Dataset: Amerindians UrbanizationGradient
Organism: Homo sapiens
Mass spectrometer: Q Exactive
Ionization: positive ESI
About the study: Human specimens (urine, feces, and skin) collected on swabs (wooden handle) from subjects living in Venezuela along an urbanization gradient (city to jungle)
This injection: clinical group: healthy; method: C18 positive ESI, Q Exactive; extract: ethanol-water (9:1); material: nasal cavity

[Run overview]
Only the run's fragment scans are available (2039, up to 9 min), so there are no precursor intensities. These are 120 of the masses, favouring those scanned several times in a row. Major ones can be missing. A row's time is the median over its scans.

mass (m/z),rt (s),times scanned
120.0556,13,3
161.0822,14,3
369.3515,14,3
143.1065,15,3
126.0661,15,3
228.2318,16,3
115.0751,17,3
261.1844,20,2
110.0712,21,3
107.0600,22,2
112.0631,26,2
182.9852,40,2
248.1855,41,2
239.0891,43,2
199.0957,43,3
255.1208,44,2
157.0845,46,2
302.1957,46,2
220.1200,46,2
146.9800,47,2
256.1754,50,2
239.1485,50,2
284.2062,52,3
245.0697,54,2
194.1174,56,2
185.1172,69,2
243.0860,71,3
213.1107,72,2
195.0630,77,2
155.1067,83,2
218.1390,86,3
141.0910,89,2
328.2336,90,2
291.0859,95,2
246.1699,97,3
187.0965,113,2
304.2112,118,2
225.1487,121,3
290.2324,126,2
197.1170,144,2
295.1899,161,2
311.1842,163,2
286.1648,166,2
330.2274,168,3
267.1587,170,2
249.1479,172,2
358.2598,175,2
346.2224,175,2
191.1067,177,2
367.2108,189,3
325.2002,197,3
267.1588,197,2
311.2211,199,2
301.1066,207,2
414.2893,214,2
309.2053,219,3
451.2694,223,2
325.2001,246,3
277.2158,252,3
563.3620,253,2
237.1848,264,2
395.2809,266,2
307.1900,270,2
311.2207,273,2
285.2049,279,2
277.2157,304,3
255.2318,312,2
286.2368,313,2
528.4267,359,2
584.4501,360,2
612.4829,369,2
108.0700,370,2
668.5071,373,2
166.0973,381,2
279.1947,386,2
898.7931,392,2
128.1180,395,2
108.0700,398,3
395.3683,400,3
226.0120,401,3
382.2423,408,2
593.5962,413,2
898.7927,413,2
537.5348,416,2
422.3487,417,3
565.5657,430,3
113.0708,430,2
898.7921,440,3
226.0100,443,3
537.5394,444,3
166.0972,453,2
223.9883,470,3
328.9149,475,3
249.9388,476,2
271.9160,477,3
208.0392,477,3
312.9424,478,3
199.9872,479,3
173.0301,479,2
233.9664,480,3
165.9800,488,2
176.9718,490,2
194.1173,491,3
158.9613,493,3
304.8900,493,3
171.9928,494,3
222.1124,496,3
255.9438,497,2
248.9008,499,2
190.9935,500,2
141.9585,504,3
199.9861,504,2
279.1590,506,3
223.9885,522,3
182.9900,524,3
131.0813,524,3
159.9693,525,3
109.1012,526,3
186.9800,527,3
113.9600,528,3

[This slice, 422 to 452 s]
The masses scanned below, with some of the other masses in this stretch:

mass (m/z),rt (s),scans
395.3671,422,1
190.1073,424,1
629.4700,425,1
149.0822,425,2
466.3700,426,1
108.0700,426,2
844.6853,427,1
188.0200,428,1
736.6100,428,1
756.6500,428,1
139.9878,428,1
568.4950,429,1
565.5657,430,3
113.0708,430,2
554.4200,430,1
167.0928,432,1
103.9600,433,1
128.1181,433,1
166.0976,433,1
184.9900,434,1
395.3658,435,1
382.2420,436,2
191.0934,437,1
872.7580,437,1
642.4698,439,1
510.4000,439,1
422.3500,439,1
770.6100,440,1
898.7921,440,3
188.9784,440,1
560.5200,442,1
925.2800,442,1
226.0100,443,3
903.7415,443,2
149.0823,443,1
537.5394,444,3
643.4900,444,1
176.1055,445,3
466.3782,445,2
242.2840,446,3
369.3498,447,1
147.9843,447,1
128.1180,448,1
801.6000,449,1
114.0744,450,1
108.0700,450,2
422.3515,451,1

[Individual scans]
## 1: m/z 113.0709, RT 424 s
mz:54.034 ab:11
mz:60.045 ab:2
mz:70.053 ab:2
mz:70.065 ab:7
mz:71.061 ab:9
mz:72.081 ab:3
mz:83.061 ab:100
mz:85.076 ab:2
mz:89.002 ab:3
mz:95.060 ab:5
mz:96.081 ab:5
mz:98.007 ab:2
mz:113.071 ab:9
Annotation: C5H9N2O+; most likely C5H8N2O as [M+H]+. No structure assigned. Estimated probability 0.77.
Annotated peaks: 54.034 = C3H4N+ (C2H5NO lost); 70.065 = C4H8N+ (HNCO lost); 71.061 = C3H7N2+ (C2H2O lost); 83.061 = C4H7N2+ (CH2O lost); 95.060 = C5H7N2+ (H2O lost); 113.071 = C5H9N2O+ (precursor)

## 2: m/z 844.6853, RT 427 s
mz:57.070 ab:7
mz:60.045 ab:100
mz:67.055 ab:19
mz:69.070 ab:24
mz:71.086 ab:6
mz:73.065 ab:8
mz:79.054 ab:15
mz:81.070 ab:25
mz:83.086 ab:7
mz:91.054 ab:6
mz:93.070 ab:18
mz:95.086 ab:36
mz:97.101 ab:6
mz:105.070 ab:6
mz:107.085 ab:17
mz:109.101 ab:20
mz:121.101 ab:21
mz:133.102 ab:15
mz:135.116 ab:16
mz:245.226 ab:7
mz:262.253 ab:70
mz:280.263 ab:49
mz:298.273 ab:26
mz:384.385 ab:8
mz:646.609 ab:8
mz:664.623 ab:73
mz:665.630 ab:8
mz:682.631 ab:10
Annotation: Tentatively the lipid HexCer 42:1;O4 (C48H93NO10, [M+H]+). Estimated probability 0.62.
Annotated peaks: 57.070 = C4H9+; 60.045 = C2H6NO+; 67.055 = C5H7+; 69.070 = C5H9+; 71.086 = C5H11+; 73.065 = C4H9O+; 79.054 = C6H7+; 81.070 = C6H9+; 83.086 = C6H11+; 91.054 = C7H7+; 93.070 = C7H9+; 95.086 = C7H11+; 97.101 = C7H13+; 105.070 = C8H9+; 107.085 = C8H11+; 109.101 = C8H13+; 135.116 = C10H15+; 245.226 = C18H29+; 262.253 = C18H32N+; 280.263 = C18H34NO+; 298.273 = C18H36NO2+; 384.385 = C24H50NO2+; 664.623 = C42H82NO4+; 682.631 = C42H84NO5+

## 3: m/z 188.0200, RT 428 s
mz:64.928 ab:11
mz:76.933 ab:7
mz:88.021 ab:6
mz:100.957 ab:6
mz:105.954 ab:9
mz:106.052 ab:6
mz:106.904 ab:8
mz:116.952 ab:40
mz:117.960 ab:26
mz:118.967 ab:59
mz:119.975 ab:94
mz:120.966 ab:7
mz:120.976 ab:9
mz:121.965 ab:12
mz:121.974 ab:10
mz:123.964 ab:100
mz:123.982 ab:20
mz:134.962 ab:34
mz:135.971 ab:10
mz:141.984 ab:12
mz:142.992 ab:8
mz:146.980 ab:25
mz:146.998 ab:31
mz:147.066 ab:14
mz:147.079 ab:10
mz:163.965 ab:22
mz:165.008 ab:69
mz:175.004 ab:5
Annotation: Likely inorganic or metal-containing ion. Estimated probability 0.80.

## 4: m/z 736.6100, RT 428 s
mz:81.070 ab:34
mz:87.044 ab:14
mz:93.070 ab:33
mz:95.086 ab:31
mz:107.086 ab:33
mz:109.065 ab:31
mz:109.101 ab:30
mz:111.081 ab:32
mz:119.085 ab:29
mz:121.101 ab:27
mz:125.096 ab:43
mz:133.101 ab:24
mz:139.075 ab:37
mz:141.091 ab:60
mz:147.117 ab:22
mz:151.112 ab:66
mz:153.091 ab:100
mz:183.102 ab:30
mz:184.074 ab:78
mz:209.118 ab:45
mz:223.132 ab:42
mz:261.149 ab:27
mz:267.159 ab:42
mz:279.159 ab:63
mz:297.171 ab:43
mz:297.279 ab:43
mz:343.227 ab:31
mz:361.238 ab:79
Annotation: By mass alone: 151.112 C10H15O+, 147.117 C11H15+, 119.085 C9H11+, 111.081 C7H11O+, 109.101 C8H13+, 109.065 C7H9O+, 107.086 C8H11+, 95.086 C7H11+, 93.070 C7H9+, 87.044 C4H7O2+, 81.070 C6H9+. No confident formula. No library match.

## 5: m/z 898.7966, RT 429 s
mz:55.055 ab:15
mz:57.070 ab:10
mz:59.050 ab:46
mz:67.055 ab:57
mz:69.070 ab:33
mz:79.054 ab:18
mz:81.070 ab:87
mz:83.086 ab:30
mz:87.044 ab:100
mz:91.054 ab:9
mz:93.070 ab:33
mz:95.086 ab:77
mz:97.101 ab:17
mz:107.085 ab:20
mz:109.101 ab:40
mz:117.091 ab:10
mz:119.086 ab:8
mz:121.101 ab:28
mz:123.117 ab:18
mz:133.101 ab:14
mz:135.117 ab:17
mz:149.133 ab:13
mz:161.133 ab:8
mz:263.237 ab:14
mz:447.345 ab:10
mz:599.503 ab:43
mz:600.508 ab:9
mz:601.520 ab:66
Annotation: By mass alone: 161.133 C12H17+, 149.133 C11H17+, 135.117 C10H15+, 123.117 C9H15+, 119.086 C9H11+, 109.101 C8H13+, 107.085 C8H11+, 97.101 C7H13+, 95.086 C7H11+, 93.070 C7H9+, 91.054 C7H7+, 87.044 C4H7O2+, 83.086 C6H11+, 81.070 C6H9+, 79.054 C6H7+, 69.070 C5H9+, 67.055 C5H7+, 59.050 C3H7O+, 57.070 C4H9+, 55.055 C4H7+. No confident formula. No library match.

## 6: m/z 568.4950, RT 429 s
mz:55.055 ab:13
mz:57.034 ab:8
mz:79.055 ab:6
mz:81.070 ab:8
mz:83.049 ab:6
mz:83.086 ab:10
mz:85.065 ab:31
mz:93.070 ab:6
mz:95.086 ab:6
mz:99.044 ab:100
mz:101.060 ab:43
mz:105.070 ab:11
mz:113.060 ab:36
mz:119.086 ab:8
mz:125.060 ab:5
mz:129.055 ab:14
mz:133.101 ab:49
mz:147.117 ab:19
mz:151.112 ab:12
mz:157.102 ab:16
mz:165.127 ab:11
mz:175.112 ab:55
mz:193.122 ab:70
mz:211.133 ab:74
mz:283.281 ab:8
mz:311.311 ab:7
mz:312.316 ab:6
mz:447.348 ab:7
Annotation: Tentative composition C34H66NO5+. A better scan would help confirm this. Estimated probability 0.77.
Annotated peaks: 55.055 = C4H7+; 57.034 = C3H5O+; 79.055 = C6H7+; 81.070 = C6H9+; 83.049 = C5H7O+; 83.086 = C6H11+; 85.065 = C5H9O+; 93.070 = C7H9+; 95.086 = C7H11+; 99.044 = C5H7O2+; 101.060 = C5H9O2+; 105.070 = C8H9+; 113.060 = C6H9O2+; 119.086 = C9H11+; 125.060 = C7H9O2+; 129.055 = C6H9O3+; 147.117 = C11H15+; 151.112 = C10H15O+; 157.102 = C12H13+; 165.127 = C11H17O+; 175.112 = C12H15O+; 193.122 = C12H17O2+; 211.133 = C12H19O3+

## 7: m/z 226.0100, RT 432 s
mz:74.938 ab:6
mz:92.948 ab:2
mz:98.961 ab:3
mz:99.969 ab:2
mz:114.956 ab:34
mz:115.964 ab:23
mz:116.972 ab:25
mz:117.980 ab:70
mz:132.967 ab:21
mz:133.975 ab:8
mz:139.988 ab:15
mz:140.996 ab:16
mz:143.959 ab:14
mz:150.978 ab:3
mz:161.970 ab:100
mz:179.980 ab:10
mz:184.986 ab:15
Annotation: Likely inorganic or metal-containing ion. Estimated probability 0.80.

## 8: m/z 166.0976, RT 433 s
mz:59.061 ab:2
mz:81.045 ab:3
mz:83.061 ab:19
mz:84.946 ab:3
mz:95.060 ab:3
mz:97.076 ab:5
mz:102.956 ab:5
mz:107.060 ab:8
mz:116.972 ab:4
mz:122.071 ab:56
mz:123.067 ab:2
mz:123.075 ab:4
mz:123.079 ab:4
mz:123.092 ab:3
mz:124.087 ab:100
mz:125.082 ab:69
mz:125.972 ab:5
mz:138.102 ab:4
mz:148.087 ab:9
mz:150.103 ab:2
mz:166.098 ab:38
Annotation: C8H12N3O+; most likely C8H11N3O as [M+H]+. No structure assigned. Estimated probability 0.88.
Ranked candidates for C8H11N3O [M+H]+: N-[(2-methylpyrimidin-4-yl)methyl]acetamide, CC(=O)NCc1ccnc(C)n1 (0.05); CC(=O)Cc1cnc(C)nc1N (in silico) (0.05); Cc1ncc(CCC=O)c(N)n1 (in silico) (0.03); not listed (0.87)
Annotated peaks: 83.061 = C4H7N2+ (C4H5NO lost); 97.076 = C5H9N2+ (C3H3NO lost); 107.060 = C6H7N2+ (C2H5NO lost); 122.071 = C6H8N3+ (C2H4O lost); 124.087 = C6H10N3+ (C2H2O lost); 138.102 = C7H12N3+ (CO lost); 148.087 = C8H10N3+ (H2O lost); 166.098 = C8H12N3O+ (precursor)

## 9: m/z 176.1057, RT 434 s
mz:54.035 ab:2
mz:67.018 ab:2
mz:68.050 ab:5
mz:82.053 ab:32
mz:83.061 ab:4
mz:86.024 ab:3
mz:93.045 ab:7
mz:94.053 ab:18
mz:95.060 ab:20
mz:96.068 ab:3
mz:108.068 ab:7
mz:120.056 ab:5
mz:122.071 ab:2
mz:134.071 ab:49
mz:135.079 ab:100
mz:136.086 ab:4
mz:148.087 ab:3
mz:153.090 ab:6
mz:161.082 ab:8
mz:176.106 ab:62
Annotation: By mass alone: 161.082 C8H9N4+, 134.071 C7H8N3+, 68.050 C4H6N+. No confident formula. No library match.

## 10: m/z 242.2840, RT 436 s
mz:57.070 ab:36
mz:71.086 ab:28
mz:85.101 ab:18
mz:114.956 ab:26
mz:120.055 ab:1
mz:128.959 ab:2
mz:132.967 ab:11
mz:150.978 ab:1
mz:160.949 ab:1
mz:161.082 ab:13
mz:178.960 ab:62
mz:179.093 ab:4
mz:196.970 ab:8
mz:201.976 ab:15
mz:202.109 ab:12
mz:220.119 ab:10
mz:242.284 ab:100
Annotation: Composition C16H36N+; not identified further. Possibly formed in the source.

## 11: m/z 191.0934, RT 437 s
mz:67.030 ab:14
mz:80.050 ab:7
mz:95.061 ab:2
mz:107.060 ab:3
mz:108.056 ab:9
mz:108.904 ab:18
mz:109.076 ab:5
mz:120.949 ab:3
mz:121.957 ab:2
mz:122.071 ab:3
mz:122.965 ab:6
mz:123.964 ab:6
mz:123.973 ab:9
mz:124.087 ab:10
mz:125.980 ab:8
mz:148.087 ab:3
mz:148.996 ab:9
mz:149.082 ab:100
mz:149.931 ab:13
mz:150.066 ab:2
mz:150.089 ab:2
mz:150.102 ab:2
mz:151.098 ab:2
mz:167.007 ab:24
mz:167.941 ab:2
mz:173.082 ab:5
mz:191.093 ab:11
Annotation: C9H11N4O+; most likely C9H10N4O as [M+H]+. No structure assigned. Estimated probability 0.83.
Annotated peaks: 67.030 = C3H3N2+; 80.050 = C5H6N+; 108.056 = C5H6N3+ (C4H5NO lost); 109.076 = C6H9N2+ (C3H2N2O lost); 124.087 = C6H10N3+ (C3HNO lost); 149.082 = C7H9N4+ (C2H2O lost); 173.082 = C9H9N4+ (H2O lost); 191.093 = C9H11N4O+ (precursor)

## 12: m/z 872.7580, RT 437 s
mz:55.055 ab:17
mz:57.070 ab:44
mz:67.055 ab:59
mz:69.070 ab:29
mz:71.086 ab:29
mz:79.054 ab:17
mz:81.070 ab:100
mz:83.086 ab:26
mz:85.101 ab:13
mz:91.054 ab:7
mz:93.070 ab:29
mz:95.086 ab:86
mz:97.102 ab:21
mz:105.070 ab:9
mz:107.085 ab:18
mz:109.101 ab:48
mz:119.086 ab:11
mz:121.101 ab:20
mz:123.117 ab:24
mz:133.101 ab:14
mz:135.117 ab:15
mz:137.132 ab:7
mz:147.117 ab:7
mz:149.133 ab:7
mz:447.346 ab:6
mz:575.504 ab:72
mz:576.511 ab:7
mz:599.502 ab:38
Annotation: Tentative composition C55H100NO6+. The selected precursor is its M+2 isotope peak. Estimated probability 0.50.

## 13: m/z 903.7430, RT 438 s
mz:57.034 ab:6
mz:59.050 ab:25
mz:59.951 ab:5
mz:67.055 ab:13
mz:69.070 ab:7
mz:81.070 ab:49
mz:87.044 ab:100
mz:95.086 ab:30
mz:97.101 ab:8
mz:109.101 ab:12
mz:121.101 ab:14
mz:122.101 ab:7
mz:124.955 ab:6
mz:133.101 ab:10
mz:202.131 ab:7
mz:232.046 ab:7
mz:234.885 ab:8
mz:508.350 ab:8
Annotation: Tentative composition C59H99O6+. This spectrum alone may not be enough to confirm it. Estimated probability 0.64.
Annotated peaks: 57.034 = C3H5O+; 59.050 = C3H7O+; 67.055 = C5H7+; 69.070 = C5H9+; 81.070 = C6H9+; 87.044 = C4H7O2+; 95.086 = C7H11+; 97.101 = C7H13+; 109.101 = C8H13+

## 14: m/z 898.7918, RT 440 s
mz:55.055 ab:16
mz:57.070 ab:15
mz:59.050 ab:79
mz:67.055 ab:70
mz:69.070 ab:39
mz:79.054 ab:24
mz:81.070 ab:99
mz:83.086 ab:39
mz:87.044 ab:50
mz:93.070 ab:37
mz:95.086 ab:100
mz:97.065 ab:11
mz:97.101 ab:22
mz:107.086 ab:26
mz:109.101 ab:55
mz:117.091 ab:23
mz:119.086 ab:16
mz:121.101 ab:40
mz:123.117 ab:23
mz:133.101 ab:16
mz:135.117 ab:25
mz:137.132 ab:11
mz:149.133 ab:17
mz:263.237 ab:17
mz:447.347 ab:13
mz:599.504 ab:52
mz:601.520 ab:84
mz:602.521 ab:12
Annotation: Tentative composition C57H104NO6+.
Annotated peaks: 55.055 = C4H7+; 57.070 = C4H9+; 59.050 = C3H7O+; 67.055 = C5H7+; 69.070 = C5H9+; 79.054 = C6H7+; 81.070 = C6H9+; 83.086 = C6H11+; 87.044 = C4H7O2+; 93.070 = C7H9+; 95.086 = C7H11+; 97.065 = C6H9O+; 97.101 = C7H13+; 107.086 = C8H11+; 109.101 = C8H13+; 117.091 = C6H13O2+; 119.086 = C9H11+; 123.117 = C9H15+; 135.117 = C10H15+; 137.132 = C10H17+; 149.133 = C11H17+; 263.237 = C18H31O+; 447.347 = C28H47O4+; 599.504 = C39H67O4+; 601.520 = C39H69O4+

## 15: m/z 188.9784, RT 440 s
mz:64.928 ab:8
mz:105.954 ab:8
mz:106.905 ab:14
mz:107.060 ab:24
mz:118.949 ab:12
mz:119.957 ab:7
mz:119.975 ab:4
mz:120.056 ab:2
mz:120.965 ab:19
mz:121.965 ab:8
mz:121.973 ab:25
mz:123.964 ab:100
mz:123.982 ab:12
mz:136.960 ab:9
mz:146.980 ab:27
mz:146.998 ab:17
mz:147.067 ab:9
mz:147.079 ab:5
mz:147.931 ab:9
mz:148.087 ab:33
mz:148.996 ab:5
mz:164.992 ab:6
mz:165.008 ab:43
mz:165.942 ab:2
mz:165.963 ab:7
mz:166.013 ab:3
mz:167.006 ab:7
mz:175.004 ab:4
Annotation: Likely inorganic or metal-containing ion. Estimated probability 0.80.

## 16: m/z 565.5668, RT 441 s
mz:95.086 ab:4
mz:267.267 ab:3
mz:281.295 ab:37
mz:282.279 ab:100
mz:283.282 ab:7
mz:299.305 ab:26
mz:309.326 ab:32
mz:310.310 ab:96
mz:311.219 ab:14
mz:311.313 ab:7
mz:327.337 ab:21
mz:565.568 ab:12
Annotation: [M+H]+ of C36H72N2O2; probably N-[2-(hexadecanoylamino)ethyl]octadecanamide, CCCCCCCCCCCCCCCCCC(=O)NCCNC(=O)CCCCCCCCCCCCCCC or a near isomer. Estimated probability 0.73. Likely class: Fatty Acyls.
Annotated peaks: 281.295 = C18H37N2+; 282.279 = C18H36NO+; 299.305 = C18H39N2O+; 309.326 = C20H41N2+; 310.310 = C20H40NO+; 327.337 = C20H43N2O+; 565.568 = C36H73N2O2+ (precursor)

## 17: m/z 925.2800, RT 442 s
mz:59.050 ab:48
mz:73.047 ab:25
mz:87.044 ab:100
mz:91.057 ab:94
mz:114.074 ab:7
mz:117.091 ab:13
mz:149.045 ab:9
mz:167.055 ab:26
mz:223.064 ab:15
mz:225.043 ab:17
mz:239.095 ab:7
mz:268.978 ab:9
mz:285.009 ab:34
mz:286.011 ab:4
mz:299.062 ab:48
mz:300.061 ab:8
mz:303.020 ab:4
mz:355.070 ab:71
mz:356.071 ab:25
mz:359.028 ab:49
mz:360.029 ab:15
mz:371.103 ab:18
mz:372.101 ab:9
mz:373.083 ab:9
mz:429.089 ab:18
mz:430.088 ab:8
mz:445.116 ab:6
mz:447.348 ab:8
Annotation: Likely siloxane background ion. Estimated probability 0.95.

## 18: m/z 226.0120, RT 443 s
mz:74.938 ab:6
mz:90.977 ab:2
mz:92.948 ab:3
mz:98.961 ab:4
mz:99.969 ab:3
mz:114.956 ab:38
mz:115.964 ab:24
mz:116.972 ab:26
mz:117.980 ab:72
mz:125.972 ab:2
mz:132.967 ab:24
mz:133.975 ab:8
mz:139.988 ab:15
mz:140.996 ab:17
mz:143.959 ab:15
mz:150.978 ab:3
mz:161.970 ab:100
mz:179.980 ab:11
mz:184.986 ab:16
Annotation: Likely inorganic or metal-containing ion. Estimated probability 0.80.

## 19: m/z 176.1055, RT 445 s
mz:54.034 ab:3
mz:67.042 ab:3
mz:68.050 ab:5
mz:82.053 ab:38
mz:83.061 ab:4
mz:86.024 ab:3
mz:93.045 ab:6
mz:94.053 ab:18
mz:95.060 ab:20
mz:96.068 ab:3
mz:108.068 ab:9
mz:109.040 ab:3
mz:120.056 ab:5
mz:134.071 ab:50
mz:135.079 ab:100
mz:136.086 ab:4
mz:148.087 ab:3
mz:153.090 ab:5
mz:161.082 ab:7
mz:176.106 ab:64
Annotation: By mass alone: 161.082 C8H9N4+, 134.071 C7H8N3+, 120.056 C6H6N3+. No confident formula. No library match.

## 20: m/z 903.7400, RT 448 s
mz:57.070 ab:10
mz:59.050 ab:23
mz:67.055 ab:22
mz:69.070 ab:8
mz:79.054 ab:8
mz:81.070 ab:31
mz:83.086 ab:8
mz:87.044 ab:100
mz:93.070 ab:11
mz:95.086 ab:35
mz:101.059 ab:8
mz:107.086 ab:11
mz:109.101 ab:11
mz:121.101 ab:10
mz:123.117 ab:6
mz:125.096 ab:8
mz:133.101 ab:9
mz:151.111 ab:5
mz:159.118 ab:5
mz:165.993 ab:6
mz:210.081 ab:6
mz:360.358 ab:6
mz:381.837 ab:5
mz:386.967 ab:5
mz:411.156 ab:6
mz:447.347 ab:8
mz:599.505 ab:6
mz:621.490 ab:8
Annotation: Tentative composition C57H100NaO6+. This spectrum alone may not be enough to confirm it. Estimated probability 0.64.
Annotated peaks: 57.070 = C4H9+; 59.050 = C3H7O+; 67.055 = C5H7+; 69.070 = C5H9+; 79.054 = C6H7+; 81.070 = C6H9+; 83.086 = C6H11+; 87.044 = C4H7O2+; 93.070 = C7H9+; 95.086 = C7H11+; 101.059 = C5H9O2+; 107.086 = C8H11+; 109.101 = C8H13+; 123.117 = C9H15+; 151.111 = C10H15O+; 159.118 = C12H15+; 599.505 = C39H67O4+; 621.490 = C41H65O4+

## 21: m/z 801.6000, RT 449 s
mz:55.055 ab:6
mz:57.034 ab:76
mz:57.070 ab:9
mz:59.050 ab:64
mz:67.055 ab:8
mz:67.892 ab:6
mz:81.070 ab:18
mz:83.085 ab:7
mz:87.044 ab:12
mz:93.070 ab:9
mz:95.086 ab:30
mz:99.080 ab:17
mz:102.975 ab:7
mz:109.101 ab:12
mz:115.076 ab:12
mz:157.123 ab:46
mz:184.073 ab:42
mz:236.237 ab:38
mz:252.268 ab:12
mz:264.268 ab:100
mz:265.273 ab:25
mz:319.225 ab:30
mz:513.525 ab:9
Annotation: By mass alone: 157.123 C9H17O2+, 115.076 C6H11O2+, 109.101 C8H13+, 95.086 C7H11+, 93.070 C7H9+, 87.044 C4H7O2+, 83.085 C6H11+, 81.070 C6H9+, 67.055 C5H7+, 59.050 C3H7O+, 57.070 C4H9+, 57.034 C3H5O+, 55.055 C4H7+. No confident formula. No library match.

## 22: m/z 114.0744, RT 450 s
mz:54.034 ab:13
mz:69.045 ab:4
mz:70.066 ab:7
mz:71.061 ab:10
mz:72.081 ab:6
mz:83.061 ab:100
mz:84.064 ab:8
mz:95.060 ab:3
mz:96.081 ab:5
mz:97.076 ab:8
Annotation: Composition C5H9N2O+; not identified further. The selected precursor is its M+1 isotope peak. Estimated probability 0.98.

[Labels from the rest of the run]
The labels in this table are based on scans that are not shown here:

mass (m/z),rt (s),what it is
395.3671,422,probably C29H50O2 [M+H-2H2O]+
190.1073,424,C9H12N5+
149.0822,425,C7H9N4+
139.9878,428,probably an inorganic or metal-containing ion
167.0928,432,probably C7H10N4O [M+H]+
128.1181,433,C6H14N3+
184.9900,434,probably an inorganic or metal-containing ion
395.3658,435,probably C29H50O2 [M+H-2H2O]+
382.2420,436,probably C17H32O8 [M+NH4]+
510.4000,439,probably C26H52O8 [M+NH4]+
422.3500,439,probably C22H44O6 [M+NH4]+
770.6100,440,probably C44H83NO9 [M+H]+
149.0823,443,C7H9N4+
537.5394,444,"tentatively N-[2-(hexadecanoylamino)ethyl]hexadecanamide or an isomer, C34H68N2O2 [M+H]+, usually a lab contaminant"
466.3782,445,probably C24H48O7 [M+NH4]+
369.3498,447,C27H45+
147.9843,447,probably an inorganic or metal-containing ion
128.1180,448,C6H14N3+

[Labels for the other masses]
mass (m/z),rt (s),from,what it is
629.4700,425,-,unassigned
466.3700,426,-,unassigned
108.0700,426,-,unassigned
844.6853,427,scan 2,"tentatively HexCer 42:1;O4, C48H93NO10 [M+H]+"
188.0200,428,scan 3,probably an inorganic or metal-containing ion
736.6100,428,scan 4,unassigned
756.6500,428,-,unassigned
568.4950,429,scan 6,tentatively C34H66NO5+
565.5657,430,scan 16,"likely N-[2-(hexadecanoylamino)ethyl]octadecanamide or an isomer, C36H72N2O2 [M+H]+, usually a lab contaminant"
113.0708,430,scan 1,probably C5H8N2O [M+H]+
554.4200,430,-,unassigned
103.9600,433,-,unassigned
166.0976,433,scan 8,probably C8H11N3O [M+H]+
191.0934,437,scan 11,probably C9H10N4O [M+H]+
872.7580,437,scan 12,perhaps an isotope peak of C55H100NO6+
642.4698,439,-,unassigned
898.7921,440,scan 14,tentatively C57H104NO6+
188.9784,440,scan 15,probably an inorganic or metal-containing ion
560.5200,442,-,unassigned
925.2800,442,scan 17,probably a siloxane background ion
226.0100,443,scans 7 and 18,probably an inorganic or metal-containing ion
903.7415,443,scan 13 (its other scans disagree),tentatively C59H99O6+
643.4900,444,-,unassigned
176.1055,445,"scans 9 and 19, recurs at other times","unassigned (perhaps background, or a peak's tail)"
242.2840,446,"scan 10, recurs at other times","probably C16H36N+ (perhaps background, or a peak's tail)"
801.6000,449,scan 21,unassigned
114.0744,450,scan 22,perhaps an isotope peak of C5H9N2O+
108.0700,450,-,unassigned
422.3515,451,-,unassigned